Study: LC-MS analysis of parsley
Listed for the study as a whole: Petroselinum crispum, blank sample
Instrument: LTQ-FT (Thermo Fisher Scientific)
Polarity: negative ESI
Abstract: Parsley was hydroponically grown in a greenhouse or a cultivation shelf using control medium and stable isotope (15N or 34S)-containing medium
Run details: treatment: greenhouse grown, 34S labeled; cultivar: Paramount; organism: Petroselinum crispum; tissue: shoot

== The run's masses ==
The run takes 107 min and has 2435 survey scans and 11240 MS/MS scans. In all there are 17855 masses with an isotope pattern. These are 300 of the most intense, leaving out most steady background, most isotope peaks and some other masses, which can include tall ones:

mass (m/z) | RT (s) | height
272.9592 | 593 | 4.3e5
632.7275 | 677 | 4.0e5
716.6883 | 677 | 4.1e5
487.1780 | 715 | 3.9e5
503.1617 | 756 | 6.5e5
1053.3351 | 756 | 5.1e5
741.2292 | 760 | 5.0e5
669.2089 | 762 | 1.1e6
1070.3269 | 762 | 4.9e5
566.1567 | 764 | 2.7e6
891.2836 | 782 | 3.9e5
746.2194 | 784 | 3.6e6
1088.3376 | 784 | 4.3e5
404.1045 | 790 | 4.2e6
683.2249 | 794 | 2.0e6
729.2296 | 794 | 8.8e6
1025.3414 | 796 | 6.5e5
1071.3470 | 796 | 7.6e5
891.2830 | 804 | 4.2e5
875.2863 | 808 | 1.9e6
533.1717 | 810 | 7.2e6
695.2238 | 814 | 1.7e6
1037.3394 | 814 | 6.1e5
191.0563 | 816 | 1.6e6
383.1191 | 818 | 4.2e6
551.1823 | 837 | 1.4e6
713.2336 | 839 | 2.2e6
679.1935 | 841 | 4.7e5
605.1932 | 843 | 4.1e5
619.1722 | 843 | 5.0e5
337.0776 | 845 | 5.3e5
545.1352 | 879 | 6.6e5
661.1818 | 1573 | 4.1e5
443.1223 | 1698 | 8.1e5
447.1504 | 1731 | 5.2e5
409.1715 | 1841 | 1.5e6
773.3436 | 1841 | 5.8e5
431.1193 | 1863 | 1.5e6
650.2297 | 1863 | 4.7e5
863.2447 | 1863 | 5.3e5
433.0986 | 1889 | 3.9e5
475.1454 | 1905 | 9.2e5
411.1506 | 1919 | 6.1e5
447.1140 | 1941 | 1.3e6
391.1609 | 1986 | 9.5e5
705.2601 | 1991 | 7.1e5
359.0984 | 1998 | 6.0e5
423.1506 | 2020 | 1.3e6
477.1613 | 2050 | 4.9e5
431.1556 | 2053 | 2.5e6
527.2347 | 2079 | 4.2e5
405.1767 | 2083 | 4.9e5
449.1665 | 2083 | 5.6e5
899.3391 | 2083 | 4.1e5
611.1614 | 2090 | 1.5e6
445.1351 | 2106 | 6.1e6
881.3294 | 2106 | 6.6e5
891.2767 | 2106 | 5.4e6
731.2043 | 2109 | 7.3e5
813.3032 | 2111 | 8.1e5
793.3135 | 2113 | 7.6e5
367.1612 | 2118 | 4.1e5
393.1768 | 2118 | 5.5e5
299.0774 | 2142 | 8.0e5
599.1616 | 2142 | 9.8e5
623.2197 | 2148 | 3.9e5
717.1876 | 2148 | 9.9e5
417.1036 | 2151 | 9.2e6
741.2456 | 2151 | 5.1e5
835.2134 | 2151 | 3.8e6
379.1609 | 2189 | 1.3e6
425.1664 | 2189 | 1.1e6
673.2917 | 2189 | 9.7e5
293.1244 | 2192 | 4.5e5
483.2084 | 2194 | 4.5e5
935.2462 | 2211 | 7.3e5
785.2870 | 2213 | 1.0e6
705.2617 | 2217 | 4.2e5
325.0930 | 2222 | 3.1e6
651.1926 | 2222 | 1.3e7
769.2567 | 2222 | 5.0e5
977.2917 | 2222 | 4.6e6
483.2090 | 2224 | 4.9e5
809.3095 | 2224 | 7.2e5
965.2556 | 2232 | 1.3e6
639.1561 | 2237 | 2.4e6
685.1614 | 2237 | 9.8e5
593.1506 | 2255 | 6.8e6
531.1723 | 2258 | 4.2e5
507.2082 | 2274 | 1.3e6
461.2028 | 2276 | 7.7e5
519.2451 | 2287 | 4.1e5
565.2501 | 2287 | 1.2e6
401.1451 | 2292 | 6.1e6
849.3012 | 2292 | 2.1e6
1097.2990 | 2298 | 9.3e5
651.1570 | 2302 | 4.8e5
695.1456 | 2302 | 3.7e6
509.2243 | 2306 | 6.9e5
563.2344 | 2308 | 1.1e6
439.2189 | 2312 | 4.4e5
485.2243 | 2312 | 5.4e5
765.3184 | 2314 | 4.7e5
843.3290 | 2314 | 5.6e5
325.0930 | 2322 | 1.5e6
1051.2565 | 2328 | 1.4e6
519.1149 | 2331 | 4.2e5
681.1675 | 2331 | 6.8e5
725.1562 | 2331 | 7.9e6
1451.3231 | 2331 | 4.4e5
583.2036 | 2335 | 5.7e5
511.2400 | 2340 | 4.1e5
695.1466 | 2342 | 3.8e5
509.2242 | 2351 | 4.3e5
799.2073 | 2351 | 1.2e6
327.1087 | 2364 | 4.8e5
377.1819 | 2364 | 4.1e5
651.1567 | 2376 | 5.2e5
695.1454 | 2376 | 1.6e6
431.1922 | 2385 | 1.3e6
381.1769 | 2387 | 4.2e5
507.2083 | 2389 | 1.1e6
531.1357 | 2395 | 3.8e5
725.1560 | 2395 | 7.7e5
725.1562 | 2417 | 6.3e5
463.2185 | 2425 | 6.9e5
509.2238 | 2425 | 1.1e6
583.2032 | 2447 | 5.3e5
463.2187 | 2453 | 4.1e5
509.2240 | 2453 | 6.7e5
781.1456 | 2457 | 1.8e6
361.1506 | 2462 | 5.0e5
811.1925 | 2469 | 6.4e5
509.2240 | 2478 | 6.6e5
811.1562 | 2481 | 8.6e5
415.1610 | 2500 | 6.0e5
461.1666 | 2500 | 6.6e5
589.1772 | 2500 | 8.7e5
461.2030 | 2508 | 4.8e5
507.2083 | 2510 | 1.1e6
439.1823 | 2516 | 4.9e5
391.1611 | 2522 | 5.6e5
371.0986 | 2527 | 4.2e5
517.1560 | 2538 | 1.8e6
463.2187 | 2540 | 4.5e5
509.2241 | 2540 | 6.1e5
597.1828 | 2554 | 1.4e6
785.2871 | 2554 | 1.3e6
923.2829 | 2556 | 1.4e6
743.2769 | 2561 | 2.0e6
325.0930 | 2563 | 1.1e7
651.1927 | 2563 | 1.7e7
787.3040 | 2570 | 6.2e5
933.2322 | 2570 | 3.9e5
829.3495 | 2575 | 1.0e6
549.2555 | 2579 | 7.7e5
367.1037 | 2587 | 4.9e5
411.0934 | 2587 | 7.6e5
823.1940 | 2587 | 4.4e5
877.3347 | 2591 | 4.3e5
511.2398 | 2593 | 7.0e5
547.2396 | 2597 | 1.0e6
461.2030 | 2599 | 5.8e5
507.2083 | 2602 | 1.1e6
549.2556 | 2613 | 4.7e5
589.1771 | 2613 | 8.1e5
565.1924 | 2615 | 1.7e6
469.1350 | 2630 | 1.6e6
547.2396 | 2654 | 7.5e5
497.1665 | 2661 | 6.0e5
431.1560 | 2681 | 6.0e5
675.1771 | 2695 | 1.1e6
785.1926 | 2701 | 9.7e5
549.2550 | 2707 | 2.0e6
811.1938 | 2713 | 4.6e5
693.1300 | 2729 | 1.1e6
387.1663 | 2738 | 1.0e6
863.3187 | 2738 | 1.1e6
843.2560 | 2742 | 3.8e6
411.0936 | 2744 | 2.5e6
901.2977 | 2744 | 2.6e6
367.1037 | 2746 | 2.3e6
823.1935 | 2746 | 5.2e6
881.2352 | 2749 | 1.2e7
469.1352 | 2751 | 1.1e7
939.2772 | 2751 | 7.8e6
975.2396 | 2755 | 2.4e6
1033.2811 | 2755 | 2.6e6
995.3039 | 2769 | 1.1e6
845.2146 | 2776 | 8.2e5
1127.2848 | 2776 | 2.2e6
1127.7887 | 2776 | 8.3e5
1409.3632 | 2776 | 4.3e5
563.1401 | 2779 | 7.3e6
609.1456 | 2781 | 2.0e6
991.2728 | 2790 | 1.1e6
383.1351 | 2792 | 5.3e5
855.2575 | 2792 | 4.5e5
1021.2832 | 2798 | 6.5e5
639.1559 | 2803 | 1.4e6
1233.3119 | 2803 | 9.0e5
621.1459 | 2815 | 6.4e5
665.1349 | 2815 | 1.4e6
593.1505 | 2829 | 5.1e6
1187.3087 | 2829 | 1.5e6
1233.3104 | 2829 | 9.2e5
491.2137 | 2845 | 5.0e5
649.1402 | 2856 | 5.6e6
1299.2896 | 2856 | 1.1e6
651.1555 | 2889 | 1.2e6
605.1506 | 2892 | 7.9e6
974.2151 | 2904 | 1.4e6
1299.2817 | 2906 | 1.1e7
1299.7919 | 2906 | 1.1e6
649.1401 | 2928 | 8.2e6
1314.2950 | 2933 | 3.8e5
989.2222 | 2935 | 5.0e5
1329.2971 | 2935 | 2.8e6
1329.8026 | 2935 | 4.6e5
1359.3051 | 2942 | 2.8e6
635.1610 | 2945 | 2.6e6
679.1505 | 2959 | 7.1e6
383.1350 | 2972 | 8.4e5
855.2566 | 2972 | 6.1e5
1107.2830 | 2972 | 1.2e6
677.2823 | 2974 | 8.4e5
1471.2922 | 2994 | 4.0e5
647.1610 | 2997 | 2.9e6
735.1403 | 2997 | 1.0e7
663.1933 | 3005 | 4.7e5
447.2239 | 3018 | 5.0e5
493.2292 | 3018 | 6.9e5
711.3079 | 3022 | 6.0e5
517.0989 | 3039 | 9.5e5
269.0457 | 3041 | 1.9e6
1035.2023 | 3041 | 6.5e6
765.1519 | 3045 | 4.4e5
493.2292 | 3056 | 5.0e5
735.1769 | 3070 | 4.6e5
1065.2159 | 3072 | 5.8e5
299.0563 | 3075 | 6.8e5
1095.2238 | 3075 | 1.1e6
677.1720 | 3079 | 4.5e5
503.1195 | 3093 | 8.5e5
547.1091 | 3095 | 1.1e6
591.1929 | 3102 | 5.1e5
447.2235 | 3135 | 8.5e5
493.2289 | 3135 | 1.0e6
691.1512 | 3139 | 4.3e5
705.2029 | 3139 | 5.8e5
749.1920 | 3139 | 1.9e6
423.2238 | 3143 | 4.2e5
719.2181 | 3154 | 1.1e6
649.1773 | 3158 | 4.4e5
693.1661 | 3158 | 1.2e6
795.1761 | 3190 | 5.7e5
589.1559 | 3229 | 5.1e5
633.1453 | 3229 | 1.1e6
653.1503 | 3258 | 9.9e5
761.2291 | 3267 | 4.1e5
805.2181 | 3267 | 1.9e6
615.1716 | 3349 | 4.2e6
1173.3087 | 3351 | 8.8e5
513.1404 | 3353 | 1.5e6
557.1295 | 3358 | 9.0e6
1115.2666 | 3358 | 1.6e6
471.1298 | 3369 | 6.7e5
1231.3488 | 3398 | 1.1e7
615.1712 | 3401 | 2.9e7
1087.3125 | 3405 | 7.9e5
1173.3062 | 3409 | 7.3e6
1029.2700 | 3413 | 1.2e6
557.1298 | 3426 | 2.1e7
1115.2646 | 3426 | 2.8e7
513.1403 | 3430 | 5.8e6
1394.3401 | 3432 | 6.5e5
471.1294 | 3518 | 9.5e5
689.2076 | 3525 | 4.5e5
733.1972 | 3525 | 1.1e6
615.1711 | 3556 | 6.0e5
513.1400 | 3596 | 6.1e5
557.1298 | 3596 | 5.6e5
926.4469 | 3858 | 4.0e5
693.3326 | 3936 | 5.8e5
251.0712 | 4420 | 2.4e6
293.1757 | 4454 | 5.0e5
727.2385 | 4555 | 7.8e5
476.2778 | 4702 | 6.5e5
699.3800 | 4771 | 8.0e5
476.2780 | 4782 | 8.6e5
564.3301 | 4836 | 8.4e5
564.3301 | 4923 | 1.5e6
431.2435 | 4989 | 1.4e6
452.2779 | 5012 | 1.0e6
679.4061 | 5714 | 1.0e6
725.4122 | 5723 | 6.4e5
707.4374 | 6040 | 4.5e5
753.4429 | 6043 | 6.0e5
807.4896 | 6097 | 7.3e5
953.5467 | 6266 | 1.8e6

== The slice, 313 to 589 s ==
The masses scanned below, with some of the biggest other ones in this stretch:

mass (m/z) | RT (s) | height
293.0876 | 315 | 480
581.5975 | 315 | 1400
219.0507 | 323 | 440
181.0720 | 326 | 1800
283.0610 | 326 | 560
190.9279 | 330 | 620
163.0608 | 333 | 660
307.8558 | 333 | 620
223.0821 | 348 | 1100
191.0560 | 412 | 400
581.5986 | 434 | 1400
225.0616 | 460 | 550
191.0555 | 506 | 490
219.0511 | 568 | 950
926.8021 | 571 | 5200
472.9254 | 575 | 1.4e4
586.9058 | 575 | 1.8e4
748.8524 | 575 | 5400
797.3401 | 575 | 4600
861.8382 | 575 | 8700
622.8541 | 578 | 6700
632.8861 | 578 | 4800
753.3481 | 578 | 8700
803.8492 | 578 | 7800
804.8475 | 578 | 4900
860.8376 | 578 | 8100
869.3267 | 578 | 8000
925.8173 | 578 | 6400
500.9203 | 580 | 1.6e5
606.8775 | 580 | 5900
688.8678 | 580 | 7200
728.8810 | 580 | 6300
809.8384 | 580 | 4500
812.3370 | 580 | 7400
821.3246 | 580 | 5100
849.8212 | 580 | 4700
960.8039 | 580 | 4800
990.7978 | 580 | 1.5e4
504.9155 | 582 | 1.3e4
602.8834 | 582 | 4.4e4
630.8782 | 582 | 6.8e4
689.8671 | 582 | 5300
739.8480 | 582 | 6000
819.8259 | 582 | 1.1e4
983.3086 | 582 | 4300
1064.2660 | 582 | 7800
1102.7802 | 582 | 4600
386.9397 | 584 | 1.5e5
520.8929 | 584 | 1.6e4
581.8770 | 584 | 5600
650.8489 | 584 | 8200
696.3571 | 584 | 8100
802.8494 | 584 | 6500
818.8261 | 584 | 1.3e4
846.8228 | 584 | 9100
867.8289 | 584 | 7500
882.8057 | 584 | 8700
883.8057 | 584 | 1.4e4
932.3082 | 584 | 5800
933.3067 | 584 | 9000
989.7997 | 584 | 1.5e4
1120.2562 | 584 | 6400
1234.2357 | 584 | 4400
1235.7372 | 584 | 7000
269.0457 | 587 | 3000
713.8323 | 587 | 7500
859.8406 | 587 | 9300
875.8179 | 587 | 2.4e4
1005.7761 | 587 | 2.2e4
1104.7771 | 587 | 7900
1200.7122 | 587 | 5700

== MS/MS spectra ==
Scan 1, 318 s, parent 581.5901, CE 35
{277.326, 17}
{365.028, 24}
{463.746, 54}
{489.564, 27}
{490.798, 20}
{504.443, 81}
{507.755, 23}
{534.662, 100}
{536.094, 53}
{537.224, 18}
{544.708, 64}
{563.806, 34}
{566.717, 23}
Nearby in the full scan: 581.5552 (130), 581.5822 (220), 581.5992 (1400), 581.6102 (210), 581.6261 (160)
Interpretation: Likely inorganic or metal-containing ion. Estimated probability 0.65.

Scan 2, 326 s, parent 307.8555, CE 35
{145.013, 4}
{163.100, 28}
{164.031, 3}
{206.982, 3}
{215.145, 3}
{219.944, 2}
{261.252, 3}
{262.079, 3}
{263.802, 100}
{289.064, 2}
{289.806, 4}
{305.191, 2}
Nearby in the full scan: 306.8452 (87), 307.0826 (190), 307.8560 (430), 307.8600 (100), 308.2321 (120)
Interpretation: Best ion formula, uncertain: C7H4Br2NO3-. A better scan would help confirm this. Much of the strong signal is not assigned to this ion.

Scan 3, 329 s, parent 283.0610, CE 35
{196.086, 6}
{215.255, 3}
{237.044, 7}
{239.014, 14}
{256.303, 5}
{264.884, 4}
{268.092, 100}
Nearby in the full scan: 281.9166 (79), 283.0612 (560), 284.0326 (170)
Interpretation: Composition C16H11O5-; not identified further. A better scan would help confirm this. Much of the strong signal is not assigned to this ion.

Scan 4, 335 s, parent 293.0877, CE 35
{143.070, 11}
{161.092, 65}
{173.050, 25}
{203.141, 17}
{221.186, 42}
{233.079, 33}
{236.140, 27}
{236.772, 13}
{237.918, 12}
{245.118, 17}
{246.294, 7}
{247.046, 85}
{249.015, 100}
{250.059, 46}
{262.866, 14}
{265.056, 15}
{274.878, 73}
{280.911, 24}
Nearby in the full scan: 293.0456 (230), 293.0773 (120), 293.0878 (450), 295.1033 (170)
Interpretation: Neutral losses: C2H4 to 265.056, C2H6O to 247.046. Formula: undetermined. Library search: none.

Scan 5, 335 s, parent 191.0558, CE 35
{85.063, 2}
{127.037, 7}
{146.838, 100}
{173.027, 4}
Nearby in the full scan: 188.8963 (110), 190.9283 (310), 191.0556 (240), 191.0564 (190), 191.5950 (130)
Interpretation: Best ion formula, uncertain: C7H11O6-. Much of the strong signal is not assigned to this ion. The spectrum may be mixed.

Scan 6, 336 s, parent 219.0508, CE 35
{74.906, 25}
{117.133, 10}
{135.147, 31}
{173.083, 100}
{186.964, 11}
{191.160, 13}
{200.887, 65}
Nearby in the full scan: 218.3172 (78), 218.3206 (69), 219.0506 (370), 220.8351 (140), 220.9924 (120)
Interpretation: Best ion formula, uncertain: C8H11O7-. A better scan would help confirm this. Much of the strong signal is not assigned to this ion.

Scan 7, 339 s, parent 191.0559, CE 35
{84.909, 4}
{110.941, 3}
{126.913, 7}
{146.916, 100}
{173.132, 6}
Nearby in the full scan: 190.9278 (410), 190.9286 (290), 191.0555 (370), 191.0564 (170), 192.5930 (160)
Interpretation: Best ion formula, uncertain: C7H11O6-. Much of the strong signal is not assigned to this ion. The spectrum may be mixed.

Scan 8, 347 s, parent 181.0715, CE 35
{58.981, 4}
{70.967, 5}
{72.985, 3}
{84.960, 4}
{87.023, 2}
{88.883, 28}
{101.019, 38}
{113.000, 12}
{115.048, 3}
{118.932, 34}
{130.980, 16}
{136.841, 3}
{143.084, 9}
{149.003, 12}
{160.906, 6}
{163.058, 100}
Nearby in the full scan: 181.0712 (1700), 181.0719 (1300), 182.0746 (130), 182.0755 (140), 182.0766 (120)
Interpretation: Likely formula C6H14O6 ([M-H]-, ion C6H13O6-). Much of the strong signal is not assigned to this ion.

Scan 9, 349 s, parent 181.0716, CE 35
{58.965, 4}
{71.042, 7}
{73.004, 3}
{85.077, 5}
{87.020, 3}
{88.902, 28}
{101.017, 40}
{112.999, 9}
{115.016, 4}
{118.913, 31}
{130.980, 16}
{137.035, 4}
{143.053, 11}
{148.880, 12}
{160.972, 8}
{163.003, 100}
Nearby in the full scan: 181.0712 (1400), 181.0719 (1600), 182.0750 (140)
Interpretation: Best ion formula, uncertain: C6H13O6-. A better scan would help confirm this. Much of the strong signal is not assigned to this ion.

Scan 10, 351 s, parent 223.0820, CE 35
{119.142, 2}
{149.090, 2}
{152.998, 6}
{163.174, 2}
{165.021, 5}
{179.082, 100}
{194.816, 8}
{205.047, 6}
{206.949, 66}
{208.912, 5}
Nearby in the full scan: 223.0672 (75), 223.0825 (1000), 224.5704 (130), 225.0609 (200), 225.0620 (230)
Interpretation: Best ion formula, uncertain: C8H15O7-. A better scan would help confirm this. Much of the strong signal is not assigned to this ion.

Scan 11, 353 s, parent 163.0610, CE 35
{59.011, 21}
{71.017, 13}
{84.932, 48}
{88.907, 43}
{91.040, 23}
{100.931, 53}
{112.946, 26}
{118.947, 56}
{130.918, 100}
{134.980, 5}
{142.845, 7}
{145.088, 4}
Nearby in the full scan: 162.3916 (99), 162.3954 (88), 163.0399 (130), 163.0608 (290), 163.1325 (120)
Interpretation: Best ion formula, uncertain: C6H11O5-. Much of the strong signal is not assigned to this ion. The spectrum may be mixed.

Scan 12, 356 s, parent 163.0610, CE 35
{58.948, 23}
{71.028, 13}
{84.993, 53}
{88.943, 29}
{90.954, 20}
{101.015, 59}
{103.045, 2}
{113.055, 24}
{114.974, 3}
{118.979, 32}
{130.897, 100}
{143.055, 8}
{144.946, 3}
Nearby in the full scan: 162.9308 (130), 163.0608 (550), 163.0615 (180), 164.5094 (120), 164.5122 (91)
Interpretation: Best ion formula, uncertain: C6H11O5-. Much of the strong signal is not assigned to this ion.

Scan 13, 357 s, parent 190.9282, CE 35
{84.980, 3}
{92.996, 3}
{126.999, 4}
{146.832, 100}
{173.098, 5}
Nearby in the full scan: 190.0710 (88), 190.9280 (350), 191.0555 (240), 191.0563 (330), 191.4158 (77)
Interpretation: Likely inorganic or metal-containing ion. Estimated probability 0.80. The spectrum may be mixed.

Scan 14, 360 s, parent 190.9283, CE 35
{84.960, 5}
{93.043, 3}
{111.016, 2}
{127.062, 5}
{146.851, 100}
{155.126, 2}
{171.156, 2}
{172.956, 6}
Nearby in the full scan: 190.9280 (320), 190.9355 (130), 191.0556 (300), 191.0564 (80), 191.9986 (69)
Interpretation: Likely inorganic or metal-containing ion. A better scan would help confirm this. Estimated probability 0.78. The spectrum may be mixed.

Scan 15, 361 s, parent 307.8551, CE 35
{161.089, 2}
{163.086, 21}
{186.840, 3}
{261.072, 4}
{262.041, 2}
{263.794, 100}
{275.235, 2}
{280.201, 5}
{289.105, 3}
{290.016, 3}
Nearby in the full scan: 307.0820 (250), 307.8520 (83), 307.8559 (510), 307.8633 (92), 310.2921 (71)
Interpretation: Likely inorganic or metal-containing ion. A better scan would help confirm this. Estimated probability 0.76.

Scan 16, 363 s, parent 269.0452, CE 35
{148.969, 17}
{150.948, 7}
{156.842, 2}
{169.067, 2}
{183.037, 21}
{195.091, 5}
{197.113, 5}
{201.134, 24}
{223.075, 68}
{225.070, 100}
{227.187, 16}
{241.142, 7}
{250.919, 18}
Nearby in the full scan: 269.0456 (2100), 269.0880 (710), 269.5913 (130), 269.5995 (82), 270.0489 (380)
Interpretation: Best ion formula, uncertain: C15H9O5-. A better scan would help confirm this. Much of the strong signal is not assigned to this ion.

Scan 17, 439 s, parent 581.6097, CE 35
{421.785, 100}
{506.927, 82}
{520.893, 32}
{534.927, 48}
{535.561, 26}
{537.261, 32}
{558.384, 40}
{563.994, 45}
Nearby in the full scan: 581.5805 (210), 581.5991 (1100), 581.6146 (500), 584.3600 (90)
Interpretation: Likely inorganic or metal-containing ion. Estimated probability 0.65. The spectrum may be mixed.

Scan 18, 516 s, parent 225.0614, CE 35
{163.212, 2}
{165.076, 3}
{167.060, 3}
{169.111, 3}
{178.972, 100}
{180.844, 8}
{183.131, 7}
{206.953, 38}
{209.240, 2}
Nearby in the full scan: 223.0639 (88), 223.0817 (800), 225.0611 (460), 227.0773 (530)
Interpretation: Best ion formula, uncertain: C7H13O8-. Much of the strong signal is not assigned to this ion.

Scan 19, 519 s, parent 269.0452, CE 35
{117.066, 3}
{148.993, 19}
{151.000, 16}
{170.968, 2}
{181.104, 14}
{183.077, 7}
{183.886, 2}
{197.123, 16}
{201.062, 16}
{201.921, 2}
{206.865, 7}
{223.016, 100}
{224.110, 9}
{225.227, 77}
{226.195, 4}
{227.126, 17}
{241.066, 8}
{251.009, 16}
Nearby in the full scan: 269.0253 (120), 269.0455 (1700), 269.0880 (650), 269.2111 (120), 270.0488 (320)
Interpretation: Best ion formula, uncertain: C15H9O5-. Much of the strong signal is not assigned to this ion.

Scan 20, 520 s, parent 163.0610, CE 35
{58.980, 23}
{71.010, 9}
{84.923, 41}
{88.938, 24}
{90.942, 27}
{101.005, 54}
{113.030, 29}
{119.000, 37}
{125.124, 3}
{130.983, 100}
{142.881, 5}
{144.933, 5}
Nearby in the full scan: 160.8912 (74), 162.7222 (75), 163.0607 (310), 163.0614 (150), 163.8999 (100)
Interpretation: Best ion formula, uncertain: C6H11O5-. Much of the strong signal is not assigned to this ion.

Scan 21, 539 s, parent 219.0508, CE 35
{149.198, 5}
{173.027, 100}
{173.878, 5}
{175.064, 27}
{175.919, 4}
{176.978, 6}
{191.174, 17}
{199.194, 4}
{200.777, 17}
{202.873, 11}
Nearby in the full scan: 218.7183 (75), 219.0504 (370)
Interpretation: Best ion formula, uncertain: C8H11O7-. A better scan would help confirm this. Much of the strong signal is not assigned to this ion.

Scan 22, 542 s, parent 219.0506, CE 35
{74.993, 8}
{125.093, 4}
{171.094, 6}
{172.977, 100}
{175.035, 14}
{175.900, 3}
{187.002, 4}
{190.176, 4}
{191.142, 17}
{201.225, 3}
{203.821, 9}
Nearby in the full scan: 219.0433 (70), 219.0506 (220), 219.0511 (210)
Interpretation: Best ion formula, uncertain: C8H11O7-. A better scan would help confirm this. Much of the strong signal is not assigned to this ion. The spectrum may be mixed.

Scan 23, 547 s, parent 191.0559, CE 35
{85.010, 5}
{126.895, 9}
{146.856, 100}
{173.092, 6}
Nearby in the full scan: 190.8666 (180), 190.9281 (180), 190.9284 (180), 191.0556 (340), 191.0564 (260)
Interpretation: Best ion formula, uncertain: C7H11O6-. Much of the strong signal is not assigned to this ion. The spectrum may be mixed.

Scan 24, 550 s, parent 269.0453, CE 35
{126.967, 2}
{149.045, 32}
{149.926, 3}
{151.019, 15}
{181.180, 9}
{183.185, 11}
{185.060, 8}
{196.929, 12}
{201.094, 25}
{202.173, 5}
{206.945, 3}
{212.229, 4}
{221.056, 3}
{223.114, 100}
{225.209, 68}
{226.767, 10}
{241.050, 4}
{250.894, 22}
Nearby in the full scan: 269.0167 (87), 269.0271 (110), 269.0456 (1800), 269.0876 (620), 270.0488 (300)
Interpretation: Best ion formula, uncertain: C15H9O5-. Much of the strong signal is not assigned to this ion.

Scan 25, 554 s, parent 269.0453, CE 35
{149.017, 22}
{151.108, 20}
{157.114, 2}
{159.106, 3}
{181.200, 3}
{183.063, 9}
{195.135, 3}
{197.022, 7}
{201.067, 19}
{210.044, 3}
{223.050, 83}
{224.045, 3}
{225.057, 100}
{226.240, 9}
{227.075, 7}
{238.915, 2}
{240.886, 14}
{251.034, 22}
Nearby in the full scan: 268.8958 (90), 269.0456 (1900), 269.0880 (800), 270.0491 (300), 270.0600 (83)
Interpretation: Composition C15H9O5-; not identified further.

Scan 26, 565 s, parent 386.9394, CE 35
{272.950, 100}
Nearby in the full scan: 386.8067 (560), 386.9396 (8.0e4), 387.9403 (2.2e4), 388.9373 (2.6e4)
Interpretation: Likely inorganic or metal-containing ion. A better scan would help confirm this. Estimated probability 0.78.

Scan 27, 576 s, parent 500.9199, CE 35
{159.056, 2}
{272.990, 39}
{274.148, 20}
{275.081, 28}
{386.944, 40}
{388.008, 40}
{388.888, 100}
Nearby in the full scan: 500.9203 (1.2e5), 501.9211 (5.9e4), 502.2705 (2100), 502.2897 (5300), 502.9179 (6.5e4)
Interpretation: Likely inorganic or metal-containing ion. A better scan would help confirm this. Estimated probability 0.78.

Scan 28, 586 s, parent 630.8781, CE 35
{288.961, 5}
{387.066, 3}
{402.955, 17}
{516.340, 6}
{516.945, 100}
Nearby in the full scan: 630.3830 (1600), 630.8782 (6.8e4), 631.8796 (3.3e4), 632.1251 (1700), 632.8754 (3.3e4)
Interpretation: Likely inorganic or metal-containing ion. A better scan would help confirm this. Estimated probability 0.78.

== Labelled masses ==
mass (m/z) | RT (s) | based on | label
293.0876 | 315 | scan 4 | not assigned
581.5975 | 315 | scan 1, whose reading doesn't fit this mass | not assigned
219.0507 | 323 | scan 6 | tentatively C8H11O7- (the spectrum may be mixed)
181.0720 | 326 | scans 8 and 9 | probably C6H14O6 [M-H]- (the spectrum may be mixed)
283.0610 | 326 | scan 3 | probably C16H11O5- (the spectrum may be mixed)
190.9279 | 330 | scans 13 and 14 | probably an inorganic or metal-containing ion
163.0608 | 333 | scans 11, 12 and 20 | tentatively C6H11O5- (the spectrum may be mixed)
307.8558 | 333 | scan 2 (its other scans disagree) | tentatively C7H4Br2NO3- (the spectrum may be mixed)
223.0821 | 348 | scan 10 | tentatively C8H15O7- (the spectrum may be mixed)
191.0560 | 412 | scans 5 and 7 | tentatively C7H11O6- (the spectrum may be mixed)
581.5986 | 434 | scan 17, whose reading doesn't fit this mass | not assigned
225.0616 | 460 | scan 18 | tentatively C7H13O8- (the spectrum may be mixed)
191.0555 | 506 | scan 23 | tentatively C7H11O6- (the spectrum may be mixed)
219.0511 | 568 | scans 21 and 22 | tentatively C8H11O7- (the spectrum may be mixed)
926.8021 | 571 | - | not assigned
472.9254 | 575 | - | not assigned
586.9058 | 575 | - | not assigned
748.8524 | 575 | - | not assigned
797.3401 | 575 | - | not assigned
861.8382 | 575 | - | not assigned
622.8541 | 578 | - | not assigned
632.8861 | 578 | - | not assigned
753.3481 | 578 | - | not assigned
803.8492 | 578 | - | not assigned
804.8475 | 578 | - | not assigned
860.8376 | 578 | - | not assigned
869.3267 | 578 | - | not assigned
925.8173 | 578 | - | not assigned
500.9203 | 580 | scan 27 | probably an inorganic or metal-containing ion
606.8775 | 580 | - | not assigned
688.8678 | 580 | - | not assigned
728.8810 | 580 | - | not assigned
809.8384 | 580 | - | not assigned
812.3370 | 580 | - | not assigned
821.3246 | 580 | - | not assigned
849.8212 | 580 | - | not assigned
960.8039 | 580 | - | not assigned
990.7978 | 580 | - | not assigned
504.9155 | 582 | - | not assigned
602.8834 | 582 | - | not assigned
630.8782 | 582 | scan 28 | probably an inorganic or metal-containing ion
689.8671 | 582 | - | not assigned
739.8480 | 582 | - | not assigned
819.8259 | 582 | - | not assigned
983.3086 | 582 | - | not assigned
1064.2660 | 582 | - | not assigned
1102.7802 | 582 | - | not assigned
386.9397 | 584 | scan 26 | probably an inorganic or metal-containing ion
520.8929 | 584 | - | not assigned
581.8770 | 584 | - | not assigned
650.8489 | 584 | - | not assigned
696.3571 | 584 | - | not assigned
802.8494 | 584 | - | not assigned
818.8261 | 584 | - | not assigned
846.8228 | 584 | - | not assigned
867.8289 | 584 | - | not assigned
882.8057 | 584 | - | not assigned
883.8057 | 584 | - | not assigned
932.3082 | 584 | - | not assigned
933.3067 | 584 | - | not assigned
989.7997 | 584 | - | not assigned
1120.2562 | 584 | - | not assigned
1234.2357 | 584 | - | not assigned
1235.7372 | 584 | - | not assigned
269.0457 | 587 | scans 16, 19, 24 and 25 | tentatively C15H9O5- (the spectrum may be mixed)
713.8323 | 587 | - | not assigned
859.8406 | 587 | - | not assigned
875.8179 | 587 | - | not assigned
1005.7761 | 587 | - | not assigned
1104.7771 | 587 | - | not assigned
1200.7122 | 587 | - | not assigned